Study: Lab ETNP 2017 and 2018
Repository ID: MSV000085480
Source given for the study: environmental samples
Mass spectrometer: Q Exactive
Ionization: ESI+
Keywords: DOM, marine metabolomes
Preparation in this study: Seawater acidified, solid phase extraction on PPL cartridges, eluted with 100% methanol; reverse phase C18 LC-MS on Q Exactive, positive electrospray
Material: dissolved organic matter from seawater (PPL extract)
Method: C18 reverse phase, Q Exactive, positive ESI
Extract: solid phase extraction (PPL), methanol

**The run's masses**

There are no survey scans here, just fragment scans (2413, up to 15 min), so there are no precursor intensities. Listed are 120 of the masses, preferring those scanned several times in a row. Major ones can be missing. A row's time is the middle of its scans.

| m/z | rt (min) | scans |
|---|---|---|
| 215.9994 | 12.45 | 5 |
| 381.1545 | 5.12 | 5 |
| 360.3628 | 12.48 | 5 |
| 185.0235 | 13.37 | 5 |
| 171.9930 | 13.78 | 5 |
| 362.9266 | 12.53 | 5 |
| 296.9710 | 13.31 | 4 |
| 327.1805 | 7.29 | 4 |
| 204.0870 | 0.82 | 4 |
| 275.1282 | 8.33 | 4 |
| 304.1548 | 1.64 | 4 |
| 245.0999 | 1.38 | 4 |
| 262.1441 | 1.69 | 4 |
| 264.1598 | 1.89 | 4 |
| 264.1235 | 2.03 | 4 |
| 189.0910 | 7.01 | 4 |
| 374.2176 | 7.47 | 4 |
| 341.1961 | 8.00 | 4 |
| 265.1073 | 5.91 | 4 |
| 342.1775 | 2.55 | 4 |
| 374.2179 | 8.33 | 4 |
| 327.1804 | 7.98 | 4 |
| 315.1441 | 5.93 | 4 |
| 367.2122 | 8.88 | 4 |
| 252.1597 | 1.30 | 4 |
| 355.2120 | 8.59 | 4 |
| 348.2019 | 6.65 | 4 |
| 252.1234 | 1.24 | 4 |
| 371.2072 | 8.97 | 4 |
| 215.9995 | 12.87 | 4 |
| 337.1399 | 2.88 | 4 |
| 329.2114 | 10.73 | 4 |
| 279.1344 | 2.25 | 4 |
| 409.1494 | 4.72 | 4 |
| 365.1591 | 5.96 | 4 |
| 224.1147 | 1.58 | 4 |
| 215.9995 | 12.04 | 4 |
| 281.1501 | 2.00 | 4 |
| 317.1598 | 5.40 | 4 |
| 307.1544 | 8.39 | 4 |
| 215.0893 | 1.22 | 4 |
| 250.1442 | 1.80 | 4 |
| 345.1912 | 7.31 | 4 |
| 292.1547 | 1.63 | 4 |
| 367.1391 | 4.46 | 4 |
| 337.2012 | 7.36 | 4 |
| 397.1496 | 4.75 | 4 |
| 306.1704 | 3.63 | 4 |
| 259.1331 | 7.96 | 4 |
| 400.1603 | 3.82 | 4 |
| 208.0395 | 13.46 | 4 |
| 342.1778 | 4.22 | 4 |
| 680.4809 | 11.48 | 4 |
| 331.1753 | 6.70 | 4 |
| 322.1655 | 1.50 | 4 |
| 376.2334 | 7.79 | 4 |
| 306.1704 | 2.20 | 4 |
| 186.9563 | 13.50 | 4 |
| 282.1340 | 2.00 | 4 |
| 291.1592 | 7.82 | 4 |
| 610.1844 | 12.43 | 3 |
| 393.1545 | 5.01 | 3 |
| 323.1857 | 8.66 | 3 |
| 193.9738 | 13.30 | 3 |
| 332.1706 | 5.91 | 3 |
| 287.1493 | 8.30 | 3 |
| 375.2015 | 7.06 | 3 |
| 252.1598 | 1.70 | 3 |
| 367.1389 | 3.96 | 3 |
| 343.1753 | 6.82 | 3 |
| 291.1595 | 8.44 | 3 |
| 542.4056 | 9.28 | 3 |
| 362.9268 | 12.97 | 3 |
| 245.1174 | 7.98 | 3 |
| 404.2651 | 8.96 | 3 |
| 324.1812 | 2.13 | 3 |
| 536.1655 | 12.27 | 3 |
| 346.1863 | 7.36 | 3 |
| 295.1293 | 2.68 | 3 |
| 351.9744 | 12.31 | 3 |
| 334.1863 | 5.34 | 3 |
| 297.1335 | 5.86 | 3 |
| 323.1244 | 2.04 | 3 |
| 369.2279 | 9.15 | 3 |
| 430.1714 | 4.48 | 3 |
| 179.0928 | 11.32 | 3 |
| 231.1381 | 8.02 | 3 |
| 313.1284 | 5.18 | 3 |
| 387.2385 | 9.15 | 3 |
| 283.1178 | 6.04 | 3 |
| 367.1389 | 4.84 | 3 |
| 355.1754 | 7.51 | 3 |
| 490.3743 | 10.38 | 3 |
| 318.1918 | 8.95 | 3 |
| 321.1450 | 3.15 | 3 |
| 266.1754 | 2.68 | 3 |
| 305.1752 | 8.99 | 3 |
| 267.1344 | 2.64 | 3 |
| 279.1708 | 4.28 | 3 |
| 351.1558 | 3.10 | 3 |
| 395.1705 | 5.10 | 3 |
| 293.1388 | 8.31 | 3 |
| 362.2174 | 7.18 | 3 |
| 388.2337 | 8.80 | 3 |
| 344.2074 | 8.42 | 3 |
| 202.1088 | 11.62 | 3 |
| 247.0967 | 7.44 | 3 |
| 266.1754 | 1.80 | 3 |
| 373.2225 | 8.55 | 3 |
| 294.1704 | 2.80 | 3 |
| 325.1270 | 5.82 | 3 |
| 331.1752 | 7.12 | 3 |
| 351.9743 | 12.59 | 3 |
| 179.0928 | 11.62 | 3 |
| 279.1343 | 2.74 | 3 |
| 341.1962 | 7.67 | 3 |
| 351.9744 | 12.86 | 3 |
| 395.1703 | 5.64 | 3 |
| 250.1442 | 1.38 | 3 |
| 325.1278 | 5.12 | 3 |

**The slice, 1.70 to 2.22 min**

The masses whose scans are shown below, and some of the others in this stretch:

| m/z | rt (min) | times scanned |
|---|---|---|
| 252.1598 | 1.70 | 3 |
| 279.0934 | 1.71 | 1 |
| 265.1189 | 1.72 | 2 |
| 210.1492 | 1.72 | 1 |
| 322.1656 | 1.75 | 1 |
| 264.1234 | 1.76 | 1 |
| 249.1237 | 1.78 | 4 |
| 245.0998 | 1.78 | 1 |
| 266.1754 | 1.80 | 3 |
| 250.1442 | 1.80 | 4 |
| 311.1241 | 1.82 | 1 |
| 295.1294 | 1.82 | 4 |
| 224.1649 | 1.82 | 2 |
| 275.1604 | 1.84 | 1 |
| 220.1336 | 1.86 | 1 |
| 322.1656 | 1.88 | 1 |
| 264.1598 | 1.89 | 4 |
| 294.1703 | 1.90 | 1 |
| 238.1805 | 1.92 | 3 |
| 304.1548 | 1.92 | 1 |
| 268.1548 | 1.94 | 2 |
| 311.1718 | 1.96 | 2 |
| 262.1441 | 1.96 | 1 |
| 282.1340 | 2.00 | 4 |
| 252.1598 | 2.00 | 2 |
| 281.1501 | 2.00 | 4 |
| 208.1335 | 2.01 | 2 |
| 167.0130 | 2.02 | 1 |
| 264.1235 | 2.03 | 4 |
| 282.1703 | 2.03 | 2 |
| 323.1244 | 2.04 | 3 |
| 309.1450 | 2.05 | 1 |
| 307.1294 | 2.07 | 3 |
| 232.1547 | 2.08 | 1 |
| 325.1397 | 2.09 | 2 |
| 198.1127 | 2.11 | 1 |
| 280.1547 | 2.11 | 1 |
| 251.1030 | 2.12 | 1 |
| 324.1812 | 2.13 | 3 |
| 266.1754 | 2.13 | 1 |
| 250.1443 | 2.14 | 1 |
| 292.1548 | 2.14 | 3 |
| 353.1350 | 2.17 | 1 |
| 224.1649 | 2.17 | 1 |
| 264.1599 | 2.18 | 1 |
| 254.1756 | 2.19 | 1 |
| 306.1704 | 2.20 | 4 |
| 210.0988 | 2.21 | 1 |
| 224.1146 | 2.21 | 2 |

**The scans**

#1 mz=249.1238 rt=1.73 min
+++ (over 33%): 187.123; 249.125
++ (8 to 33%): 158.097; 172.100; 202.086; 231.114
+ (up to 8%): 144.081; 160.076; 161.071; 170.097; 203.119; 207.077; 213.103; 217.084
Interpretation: Composition C13H17N2O3+; not identified further. Estimated probability 1.00.
Assigned peaks:
144.081 C10H10N+
158.097 C11H12N+ loss of C2H5NO3
160.076 C10H10NO+ loss of C3H7NO2
161.071 C9H9N2O+ loss of C4H8O2
170.097 C12H12N+ loss of CH5NO3
172.100 C11H12N2+•
187.123 C12H15N2+ loss of CH2O3
202.086 C12H12NO2+ loss of CH5NO
213.103 C13H13N2O+ loss of 2 H2O
231.114 C13H15N2O2+ loss of H2O
249.125 C13H17N2O3+ (precursor)

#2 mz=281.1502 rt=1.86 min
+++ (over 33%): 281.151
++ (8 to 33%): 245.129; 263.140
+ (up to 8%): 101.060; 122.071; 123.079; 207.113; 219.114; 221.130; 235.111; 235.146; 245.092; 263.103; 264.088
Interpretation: Composition C14H21N2O4+; not identified further. Estimated probability 1.00.
Assigned peaks:
101.060 C5H9O2+
207.113 C11H15N2O2+ loss of C3H6O2
245.129 C14H17N2O2+ loss of 2 H2O
263.140 C14H19N2O3+ loss of H2O
281.151 C14H21N2O4+ (precursor)

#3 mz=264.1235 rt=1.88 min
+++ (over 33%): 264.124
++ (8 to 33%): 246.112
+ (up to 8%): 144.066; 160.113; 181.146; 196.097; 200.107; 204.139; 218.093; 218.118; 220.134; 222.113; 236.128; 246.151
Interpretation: Composition C14H18NO4+; not identified further. Estimated probability 0.99.
Assigned peaks:
144.066 C6H10NO3+
160.113 C11H14N+
196.097 C10H14NO3+ loss of C4H4O
200.107 C13H14NO+ loss of CH2O2 + H2O
218.093 C13H14O3+•
218.118 C13H16NO2+ loss of CH2O2
220.134 C13H18NO2+ loss of CO2
222.113 C12H16NO3+ loss of C2H2O
236.128 C13H18NO3+ loss of CO
246.112 C14H16NO3+ loss of H2O
264.124 C14H18NO4+ (precursor)

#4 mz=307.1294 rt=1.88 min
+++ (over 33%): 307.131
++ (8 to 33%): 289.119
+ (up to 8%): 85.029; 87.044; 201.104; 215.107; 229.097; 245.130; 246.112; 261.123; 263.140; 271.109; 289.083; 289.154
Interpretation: Composition C15H19N2O5+; not identified further. Estimated probability 1.00.
Assigned peaks:
85.029 C4H5O2+
87.044 C4H7O2+
215.107 C14H15O2+ loss of CH4N2O3
229.097 C13H13N2O2+ loss of C2H6O3
246.112 C14H16NO3+ loss of CH3NO2
261.123 C14H17N2O3+ loss of CH2O2
263.140 C14H19N2O3+ loss of CO2
271.109 C15H15N2O3+ loss of 2 H2O
289.119 C15H17N2O4+ loss of H2O
307.131 C15H19N2O5+ (precursor)

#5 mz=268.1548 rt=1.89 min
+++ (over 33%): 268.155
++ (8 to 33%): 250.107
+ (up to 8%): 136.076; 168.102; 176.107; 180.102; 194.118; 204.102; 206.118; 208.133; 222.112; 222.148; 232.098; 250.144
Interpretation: Composition C14H22NO4+; not identified further.

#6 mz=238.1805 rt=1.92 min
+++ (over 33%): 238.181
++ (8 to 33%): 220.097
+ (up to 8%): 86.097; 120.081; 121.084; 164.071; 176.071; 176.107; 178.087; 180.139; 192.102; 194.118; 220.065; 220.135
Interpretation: Fragments with one fitting formula: 120.081 C8H10N+, 86.097 C5H12N+.

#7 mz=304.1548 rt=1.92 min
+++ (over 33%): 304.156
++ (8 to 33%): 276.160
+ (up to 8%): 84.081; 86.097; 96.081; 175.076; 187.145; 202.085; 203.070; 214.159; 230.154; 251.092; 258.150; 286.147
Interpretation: Composition C17H22NO4+; not identified further. Estimated probability 1.00.
Assigned peaks:
84.081 C5H10N+
86.097 C5H12N+
96.081 C6H10N+
175.076 C11H11O2+
203.070 C12H11O3+
214.159 C15H20N+ loss of C2H2O4
230.154 C15H20NO+ loss of C2H2O3
276.160 C16H22NO3+ loss of CO
304.156 C17H22NO4+ (precursor)

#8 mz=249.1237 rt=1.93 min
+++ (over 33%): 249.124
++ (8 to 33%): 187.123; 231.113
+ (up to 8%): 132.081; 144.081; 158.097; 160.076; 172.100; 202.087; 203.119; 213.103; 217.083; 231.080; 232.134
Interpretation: Composition C13H17N2O3+; not identified further. Estimated probability 1.00.
Assigned peaks:
132.081 C9H10N+
144.081 C10H10N+
158.097 C11H12N+ loss of C2H5NO3
160.076 C10H10NO+ loss of C3H7NO2
172.100 C11H12N2+•
187.123 C12H15N2+ loss of CH2O3
202.087 C12H12NO2+ loss of CH5NO
203.119 C12H15N2O+ loss of CH2O2
213.103 C13H13N2O+ loss of 2 H2O
231.113 C13H15N2O2+ loss of H2O
249.124 C13H17N2O3+ (precursor)

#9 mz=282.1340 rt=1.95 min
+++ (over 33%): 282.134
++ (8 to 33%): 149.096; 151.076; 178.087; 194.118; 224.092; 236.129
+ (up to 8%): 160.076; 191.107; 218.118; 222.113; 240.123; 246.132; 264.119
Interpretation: C14H20NO5+; most likely C14H19NO5 as [M+H]+. No structure assigned. Estimated probability 0.96. Likely class: Carboxylic acids and derivatives.
Assigned peaks:
149.096 C10H13O+
151.076 C9H11O2+
160.076 C10H10NO+
178.087 C10H12NO2+
191.107 C12H15O2+ loss of C2H5NO3
194.118 C11H16NO2+ loss of C3H4O3
218.118 C13H16NO2+ loss of CH2O2 + H2O
222.113 C12H16NO3+ loss of C2H4O2
224.092 C11H14NO4+ loss of C3H6O
236.129 C13H18NO3+ loss of CH2O2
240.123 C12H18NO4+ loss of C2H2O
282.134 C14H20NO5+ (precursor)
Possible structures for C14H19NO5 [M+H]+ (probability):
CC(=O)C=CC=C(C)C1CNC(C(=O)O)C1CC(=O)O (in silico) 0.22
something else 0.78

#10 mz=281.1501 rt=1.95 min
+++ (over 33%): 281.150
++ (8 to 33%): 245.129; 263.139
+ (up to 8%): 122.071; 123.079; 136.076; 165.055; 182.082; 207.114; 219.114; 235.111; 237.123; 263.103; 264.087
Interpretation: Composition C14H21N2O4+; not identified further. Estimated probability 0.99.
Assigned peaks:
136.076 C8H10NO+
182.082 C9H12NO3+ loss of C5H9NO
237.123 C12H17N2O3+ loss of C2H4O
245.129 C14H17N2O2+ loss of 2 H2O
263.139 C14H19N2O3+ loss of H2O
281.150 C14H21N2O4+ (precursor)
Possible structures for C14H20N2O4 [M+H]+ (probability):
NCCCC(NC(Cc1ccccc1)C(=O)O)C(=O)O 0.16
2,5-bis(propylamino)terephthalic acid, CCCNc1cc(C(=O)O)c(NCCC)cc1C(=O)O 0.09
something else 0.75

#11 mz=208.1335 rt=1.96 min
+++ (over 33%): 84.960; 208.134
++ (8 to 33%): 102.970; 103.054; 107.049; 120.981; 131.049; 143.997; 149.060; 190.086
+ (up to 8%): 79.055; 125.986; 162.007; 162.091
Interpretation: Composition C12H18NO2+; not identified further.

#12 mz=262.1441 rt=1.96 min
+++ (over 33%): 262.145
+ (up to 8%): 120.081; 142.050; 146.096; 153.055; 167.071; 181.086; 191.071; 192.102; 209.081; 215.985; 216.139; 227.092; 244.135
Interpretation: Composition C15H20NO3+; not identified further. Estimated probability 1.00.
Assigned peaks:
120.081 C8H10N+
142.050 C6H8NO3+
146.096 C10H12N+
153.055 C8H9O3+
167.071 C9H11O3+ loss of C6H9N
181.086 C10H13O3+ loss of C5H7N
191.071 C11H11O3+ loss of C4H9N
192.102 C11H14NO2+ loss of C4H6O
216.139 C14H18NO+ loss of CH2O2
262.145 C15H20NO3+ (precursor)

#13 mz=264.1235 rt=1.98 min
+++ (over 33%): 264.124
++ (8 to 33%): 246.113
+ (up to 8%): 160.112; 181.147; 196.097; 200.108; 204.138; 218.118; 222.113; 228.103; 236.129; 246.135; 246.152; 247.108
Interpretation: C14H18NO4+; most likely C14H17NO4 as [M+H]+. No structure assigned. Estimated probability 0.70.
Assigned peaks:
160.112 C11H14N+
196.097 C10H14NO3+ loss of C4H4O
200.108 C13H14NO+ loss of CH2O2 + H2O
218.118 C13H16NO2+ loss of CH2O2
222.113 C12H16NO3+ loss of C2H2O
228.103 C14H14NO2+ loss of 2 H2O
236.129 C13H18NO3+ loss of CO
246.113 C14H16NO3+ loss of H2O
264.124 C14H18NO4+ (precursor)

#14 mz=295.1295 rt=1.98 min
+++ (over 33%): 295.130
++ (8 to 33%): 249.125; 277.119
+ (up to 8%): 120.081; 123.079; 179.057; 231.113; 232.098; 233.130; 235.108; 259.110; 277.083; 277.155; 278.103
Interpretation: Composition C14H19N2O5+; not identified further. Estimated probability 1.00.
Assigned peaks:
120.081 C8H10N+
231.113 C13H15N2O2+ loss of CH2O2 + H2O
232.098 C13H14NO3+ loss of CH5NO2
235.108 C12H15N2O3+ loss of C2H4O2
277.119 C14H17N2O4+ loss of H2O
278.103 C14H16NO5+ loss of NH3
295.130 C14H19N2O5+ (precursor)

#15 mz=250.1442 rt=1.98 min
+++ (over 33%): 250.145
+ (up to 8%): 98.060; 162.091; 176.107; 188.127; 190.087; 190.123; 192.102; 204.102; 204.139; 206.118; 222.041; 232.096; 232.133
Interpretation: Composition C14H20NO3+; not identified further. Estimated probability 1.00.
Assigned peaks:
98.060 C5H8NO+
162.091 C10H12NO+ loss of C4H8O2
176.107 C11H14NO+ loss of C3H6O2
190.087 C11H12NO2+ loss of C3H8O
190.123 C12H16NO+ loss of C2H4O2
192.102 C11H14NO2+ loss of C3H6O
204.102 C12H14NO2+ loss of C2H6O
204.139 C13H18NO+ loss of CH2O2
206.118 C12H16NO2+ loss of C2H4O
232.133 C14H18NO2+ loss of H2O
250.145 C14H20NO3+ (precursor)

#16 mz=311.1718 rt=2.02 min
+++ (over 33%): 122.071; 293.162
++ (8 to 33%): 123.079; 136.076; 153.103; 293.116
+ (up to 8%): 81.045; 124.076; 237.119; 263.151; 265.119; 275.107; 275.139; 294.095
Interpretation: Formula C14H22N4O4 ([M+H]+), rings plus double bonds: 6. No structure assigned.
Assigned peaks:
81.045 C4H5N2+
122.071 C6H8N3+
123.079 C6H9N3+•
136.076 C8H10NO+
153.103 C8H13N2O+
263.151 C13H19N4O2+ loss of CH4O2
265.119 C13H17N2O4+ loss of CH6N2
293.162 C14H21N4O3+ loss of H2O

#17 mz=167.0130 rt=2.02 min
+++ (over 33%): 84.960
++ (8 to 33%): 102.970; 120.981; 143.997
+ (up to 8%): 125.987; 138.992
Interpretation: Reads as inorganic or metal-containing ion. Estimated probability 0.80.

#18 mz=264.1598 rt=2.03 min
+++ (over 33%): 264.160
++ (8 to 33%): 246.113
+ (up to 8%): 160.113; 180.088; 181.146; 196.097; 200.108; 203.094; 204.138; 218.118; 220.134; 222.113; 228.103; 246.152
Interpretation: Ion formula probably C15H22NO3+. This scan alone may not settle the call. Estimated probability 0.87.
Assigned peaks:
160.113 C11H14N+
196.097 C10H14NO3+ loss of C5H8
200.108 C13H14NO+
204.138 C13H18NO+ loss of C2H4O2
218.118 C13H16NO2+ loss of C2H6O
220.134 C13H18NO2+ loss of C2H4O
222.113 C12H16NO3+ loss of C3H6
264.160 C15H22NO3+ (precursor)

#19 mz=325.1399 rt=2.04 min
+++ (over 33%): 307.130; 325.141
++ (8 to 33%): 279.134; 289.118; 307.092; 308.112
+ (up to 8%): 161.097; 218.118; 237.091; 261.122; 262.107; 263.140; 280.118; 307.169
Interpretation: Composition C15H21N2O6+; not identified further. Estimated probability 0.99.
Assigned peaks:
161.097 C11H13O+
218.118 C13H16NO2+
263.140 C14H19N2O3+ loss of CH2O3
279.134 C14H19N2O4+ loss of CH2O2
280.118 C14H18NO5+ loss of CH3NO
289.118 C15H17N2O4+ loss of 2 H2O
307.130 C15H19N2O5+ loss of H2O
308.112 C15H18NO6+ loss of NH3
325.141 C15H21N2O6+ (precursor)

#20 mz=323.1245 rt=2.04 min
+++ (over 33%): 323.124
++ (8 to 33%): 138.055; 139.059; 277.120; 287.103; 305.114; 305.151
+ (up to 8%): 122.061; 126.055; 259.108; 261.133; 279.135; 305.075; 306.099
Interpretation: Composition C15H19N2O6+; not identified further. Estimated probability 0.99.
Assigned peaks:
122.061 C7H8NO+
126.055 C6H8NO2+
138.055 C7H8NO2+
259.108 C14H15N2O3+ loss of CH2O2 + H2O
279.135 C14H19N2O4+ loss of CO2
287.103 C15H15N2O4+ loss of 2 H2O
305.114 C15H17N2O5+ loss of H2O
323.124 C15H19N2O6+ (precursor)

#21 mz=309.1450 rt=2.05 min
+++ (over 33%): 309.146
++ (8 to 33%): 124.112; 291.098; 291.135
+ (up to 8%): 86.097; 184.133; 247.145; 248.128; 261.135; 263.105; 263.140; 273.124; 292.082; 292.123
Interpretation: Composition C15H21N2O5+; not identified further. Estimated probability 0.99.
Assigned peaks:
86.097 C5H12N+
124.112 C8H14N+
184.133 C10H18NO2+
247.145 C14H19N2O2+ loss of CH2O3
248.128 C14H18NO3+ loss of CH3NO2
263.140 C14H19N2O3+ loss of CH2O2
273.124 C15H17N2O3+ loss of 2 H2O
291.135 C15H19N2O4+ loss of H2O
309.146 C15H21N2O5+ (precursor)

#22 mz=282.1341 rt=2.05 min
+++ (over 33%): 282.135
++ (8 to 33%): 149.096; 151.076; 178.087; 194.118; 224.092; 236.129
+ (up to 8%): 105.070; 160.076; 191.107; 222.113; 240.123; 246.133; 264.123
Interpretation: C14H20NO5+; most likely C14H19NO5 as [M+H]+. No structure assigned. Estimated probability 0.96. Likely class: Carboxylic acids and derivatives.
Assigned peaks:
105.070 C8H9+
149.096 C10H13O+
151.076 C9H11O2+
160.076 C10H10NO+
178.087 C10H12NO2+
191.107 C12H15O2+ loss of C2H5NO3
194.118 C11H16NO2+ loss of C3H4O3
222.113 C12H16NO3+ loss of C2H4O2
224.092 C11H14NO4+ loss of C3H6O
236.129 C13H18NO3+ loss of CH2O2
240.123 C12H18NO4+ loss of C2H2O
264.123 C14H18NO4+ loss of H2O
282.135 C14H20NO5+ (precursor)
Possible structures for C14H19NO5 [M+H]+ (probability):
CC(=O)C=CC=C(C)C1CNC(C(=O)O)C1CC(=O)O (in silico) 0.22
something else 0.78

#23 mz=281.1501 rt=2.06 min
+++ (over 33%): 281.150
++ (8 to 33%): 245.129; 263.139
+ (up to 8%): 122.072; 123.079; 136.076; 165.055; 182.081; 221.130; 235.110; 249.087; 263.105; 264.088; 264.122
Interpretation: Comes out with scan 13, and together they fit one molecule, C14H17NO4, as [M+H]+ there and [M+NH4]+ here. So this ion is probably C14H21N2O4+.
Assigned peaks:
136.076 C8H10NO+
182.081 C9H12NO3+ loss of C5H9NO
245.129 C14H17N2O2+ loss of 2 H2O
263.139 C14H19N2O3+ loss of H2O
264.122 C14H18NO4+ loss of NH3
281.150 C14H21N2O4+ (precursor)

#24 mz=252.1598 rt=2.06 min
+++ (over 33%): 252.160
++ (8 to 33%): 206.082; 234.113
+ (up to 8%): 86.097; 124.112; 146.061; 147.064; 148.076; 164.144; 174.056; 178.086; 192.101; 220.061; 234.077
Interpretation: Ion formula probably C14H22NO3+.

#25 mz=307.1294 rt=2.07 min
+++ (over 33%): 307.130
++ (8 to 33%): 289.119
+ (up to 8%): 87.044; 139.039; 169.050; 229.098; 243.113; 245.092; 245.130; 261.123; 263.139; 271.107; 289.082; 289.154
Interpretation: Composition C15H19N2O5+; not identified further. Estimated probability 1.00.
Assigned peaks:
87.044 C4H7O2+
139.039 C7H7O3+
169.050 C8H9O4+
229.098 C13H13N2O2+ loss of C2H6O3
243.113 C14H15N2O2+ loss of CH2O2 + H2O
245.092 C13H13N2O3+ loss of C2H6O2
261.123 C14H17N2O3+ loss of CH2O2
263.139 C14H19N2O3+ loss of CO2
271.107 C15H15N2O3+ loss of 2 H2O
289.119 C15H17N2O4+ loss of H2O
307.130 C15H19N2O5+ (precursor)

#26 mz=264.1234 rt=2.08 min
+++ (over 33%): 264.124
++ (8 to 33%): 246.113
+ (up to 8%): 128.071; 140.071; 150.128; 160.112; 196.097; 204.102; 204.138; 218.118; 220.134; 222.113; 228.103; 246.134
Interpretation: Composition C14H18NO4+; not identified further. Estimated probability 1.00.
Assigned peaks:
128.071 C6H10NO2+
140.071 C7H10NO2+
150.128 C10H16N+
160.112 C11H14N+
196.097 C10H14NO3+ loss of C4H4O
204.102 C12H14NO2+ loss of C2H4O2
218.118 C13H16NO2+ loss of CH2O2
220.134 C13H18NO2+ loss of CO2
222.113 C12H16NO3+ loss of C2H2O
228.103 C14H14NO2+ loss of 2 H2O
246.113 C14H16NO3+ loss of H2O
264.124 C14H18NO4+ (precursor)

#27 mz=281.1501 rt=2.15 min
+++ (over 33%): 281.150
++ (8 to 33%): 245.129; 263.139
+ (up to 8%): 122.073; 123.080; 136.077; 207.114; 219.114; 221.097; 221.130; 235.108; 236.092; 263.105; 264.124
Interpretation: Appears at about the same time as scan 13, and together they fit one molecule, C14H17NO4, as [M+H]+ there and [M+NH4]+ here. That would make the ion C14H21N2O4+.
Assigned peaks:
245.129 C14H17N2O2+ loss of 2 H2O
263.139 C14H19N2O3+ loss of H2O
264.124 C14H18NO4+ loss of NH3
281.150 C14H21N2O4+ (precursor)
Possible structures for C14H20N2O4 [M+H]+ (probability):
NCCCC(NC(Cc1ccccc1)C(=O)O)C(=O)O 0.16
2,5-bis(propylamino)terephthalic acid, CCCNc1cc(C(=O)O)c(NCCC)cc1C(=O)O 0.09
something else 0.75

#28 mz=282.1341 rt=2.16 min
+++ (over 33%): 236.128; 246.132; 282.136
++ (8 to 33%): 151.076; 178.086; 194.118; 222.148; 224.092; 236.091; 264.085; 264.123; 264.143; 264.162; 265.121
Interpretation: C14H20NO5+; most likely C14H19NO5 as [M+H]+. No structure assigned. Estimated probability 0.92.
Assigned peaks:
151.076 C9H11O2+
178.086 C10H12NO2+
194.118 C11H16NO2+ loss of C3H4O3
224.092 C11H14NO4+ loss of C3H6O
236.091 C12H14NO4+ loss of C2H6O
236.128 C13H18NO3+ loss of CH2O2
264.123 C14H18NO4+ loss of H2O
282.136 C14H20NO5+ (precursor)

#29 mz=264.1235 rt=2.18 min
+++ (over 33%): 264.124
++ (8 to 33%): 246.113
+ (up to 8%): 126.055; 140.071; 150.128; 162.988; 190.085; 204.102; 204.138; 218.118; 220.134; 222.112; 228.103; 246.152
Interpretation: Composition C14H18NO4+; not identified further. Estimated probability 1.00.
Assigned peaks:
126.055 C6H8NO2+
140.071 C7H10NO2+
150.128 C10H16N+
204.102 C12H14NO2+ loss of C2H4O2
218.118 C13H16NO2+ loss of CH2O2
220.134 C13H18NO2+ loss of CO2
222.112 C12H16NO3+ loss of C2H2O
246.113 C14H16NO3+ loss of H2O
264.124 C14H18NO4+ (precursor)

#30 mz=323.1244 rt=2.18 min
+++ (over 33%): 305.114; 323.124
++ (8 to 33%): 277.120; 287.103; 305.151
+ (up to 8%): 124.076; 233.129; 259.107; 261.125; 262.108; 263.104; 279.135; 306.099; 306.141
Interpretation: Composition C15H19N2O6+; not identified further. Estimated probability 0.99.
Assigned peaks:
124.076 C7H10NO+
233.129 C13H17N2O2+ loss of C2H2O4
259.107 C14H15N2O3+ loss of CH2O2 + H2O
262.108 C14H16NO4+ loss of CH3NO2
263.104 C13H15N2O4+ loss of C2H4O2
279.135 C14H19N2O4+ loss of CO2
287.103 C15H15N2O4+ loss of 2 H2O
305.114 C15H17N2O5+ loss of H2O
323.124 C15H19N2O6+ (precursor)

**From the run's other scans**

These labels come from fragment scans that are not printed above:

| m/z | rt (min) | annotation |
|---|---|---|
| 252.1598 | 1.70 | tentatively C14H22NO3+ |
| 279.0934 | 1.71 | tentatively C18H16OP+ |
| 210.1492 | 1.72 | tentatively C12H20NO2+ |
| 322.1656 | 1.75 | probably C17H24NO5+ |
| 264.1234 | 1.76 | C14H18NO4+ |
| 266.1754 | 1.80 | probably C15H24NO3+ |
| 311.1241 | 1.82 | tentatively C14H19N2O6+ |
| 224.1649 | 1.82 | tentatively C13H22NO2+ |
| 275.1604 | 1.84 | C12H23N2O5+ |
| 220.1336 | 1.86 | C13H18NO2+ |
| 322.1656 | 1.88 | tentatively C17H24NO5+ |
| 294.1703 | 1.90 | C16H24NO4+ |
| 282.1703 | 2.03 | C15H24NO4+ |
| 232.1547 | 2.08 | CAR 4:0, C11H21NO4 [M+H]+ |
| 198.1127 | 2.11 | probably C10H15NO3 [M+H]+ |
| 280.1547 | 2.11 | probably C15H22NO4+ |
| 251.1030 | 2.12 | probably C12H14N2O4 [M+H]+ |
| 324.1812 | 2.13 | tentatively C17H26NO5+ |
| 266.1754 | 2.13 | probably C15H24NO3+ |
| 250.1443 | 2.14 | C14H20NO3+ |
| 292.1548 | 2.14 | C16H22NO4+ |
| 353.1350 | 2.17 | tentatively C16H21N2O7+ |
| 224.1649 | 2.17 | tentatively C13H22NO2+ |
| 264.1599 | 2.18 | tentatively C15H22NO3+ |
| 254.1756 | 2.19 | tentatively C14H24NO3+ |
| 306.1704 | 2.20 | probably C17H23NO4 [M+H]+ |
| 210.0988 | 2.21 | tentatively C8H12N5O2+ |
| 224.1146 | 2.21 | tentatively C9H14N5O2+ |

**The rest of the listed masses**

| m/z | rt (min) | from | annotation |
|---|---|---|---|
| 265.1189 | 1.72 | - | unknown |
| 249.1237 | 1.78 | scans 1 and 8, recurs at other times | C13H17N2O3+ (perhaps background, or a peak's tail) |
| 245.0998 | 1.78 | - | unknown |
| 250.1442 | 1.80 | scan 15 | C14H20NO3+ |
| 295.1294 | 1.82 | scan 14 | C14H19N2O5+ |
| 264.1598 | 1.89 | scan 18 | tentatively C15H22NO3+ |
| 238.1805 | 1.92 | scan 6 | unknown |
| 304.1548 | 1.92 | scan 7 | C17H22NO4+ |
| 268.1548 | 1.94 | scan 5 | probably C14H22NO4+ |
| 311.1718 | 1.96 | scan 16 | probably C14H22N4O4 [M+H]+ |
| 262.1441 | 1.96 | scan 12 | C15H20NO3+ |
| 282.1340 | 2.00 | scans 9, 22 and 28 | probably C14H19NO5 [M+H]+ |
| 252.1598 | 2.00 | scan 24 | tentatively C14H22NO3+ |
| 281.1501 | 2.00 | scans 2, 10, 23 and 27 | C14H21N2O4+ |
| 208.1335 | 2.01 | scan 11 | probably C12H18NO2+ |
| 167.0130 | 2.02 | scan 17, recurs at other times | probably an inorganic or metal-containing ion (perhaps background, or a peak's tail) |
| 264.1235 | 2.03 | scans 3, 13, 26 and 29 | probably C14H17NO4 [M+H]+ |
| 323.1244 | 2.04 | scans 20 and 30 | C15H19N2O6+ |
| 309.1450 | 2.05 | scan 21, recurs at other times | C15H21N2O5+ (perhaps background, or a peak's tail) |
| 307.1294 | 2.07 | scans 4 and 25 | C15H19N2O5+ |
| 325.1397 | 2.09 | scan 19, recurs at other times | C15H21N2O6+ (perhaps background, or a peak's tail) |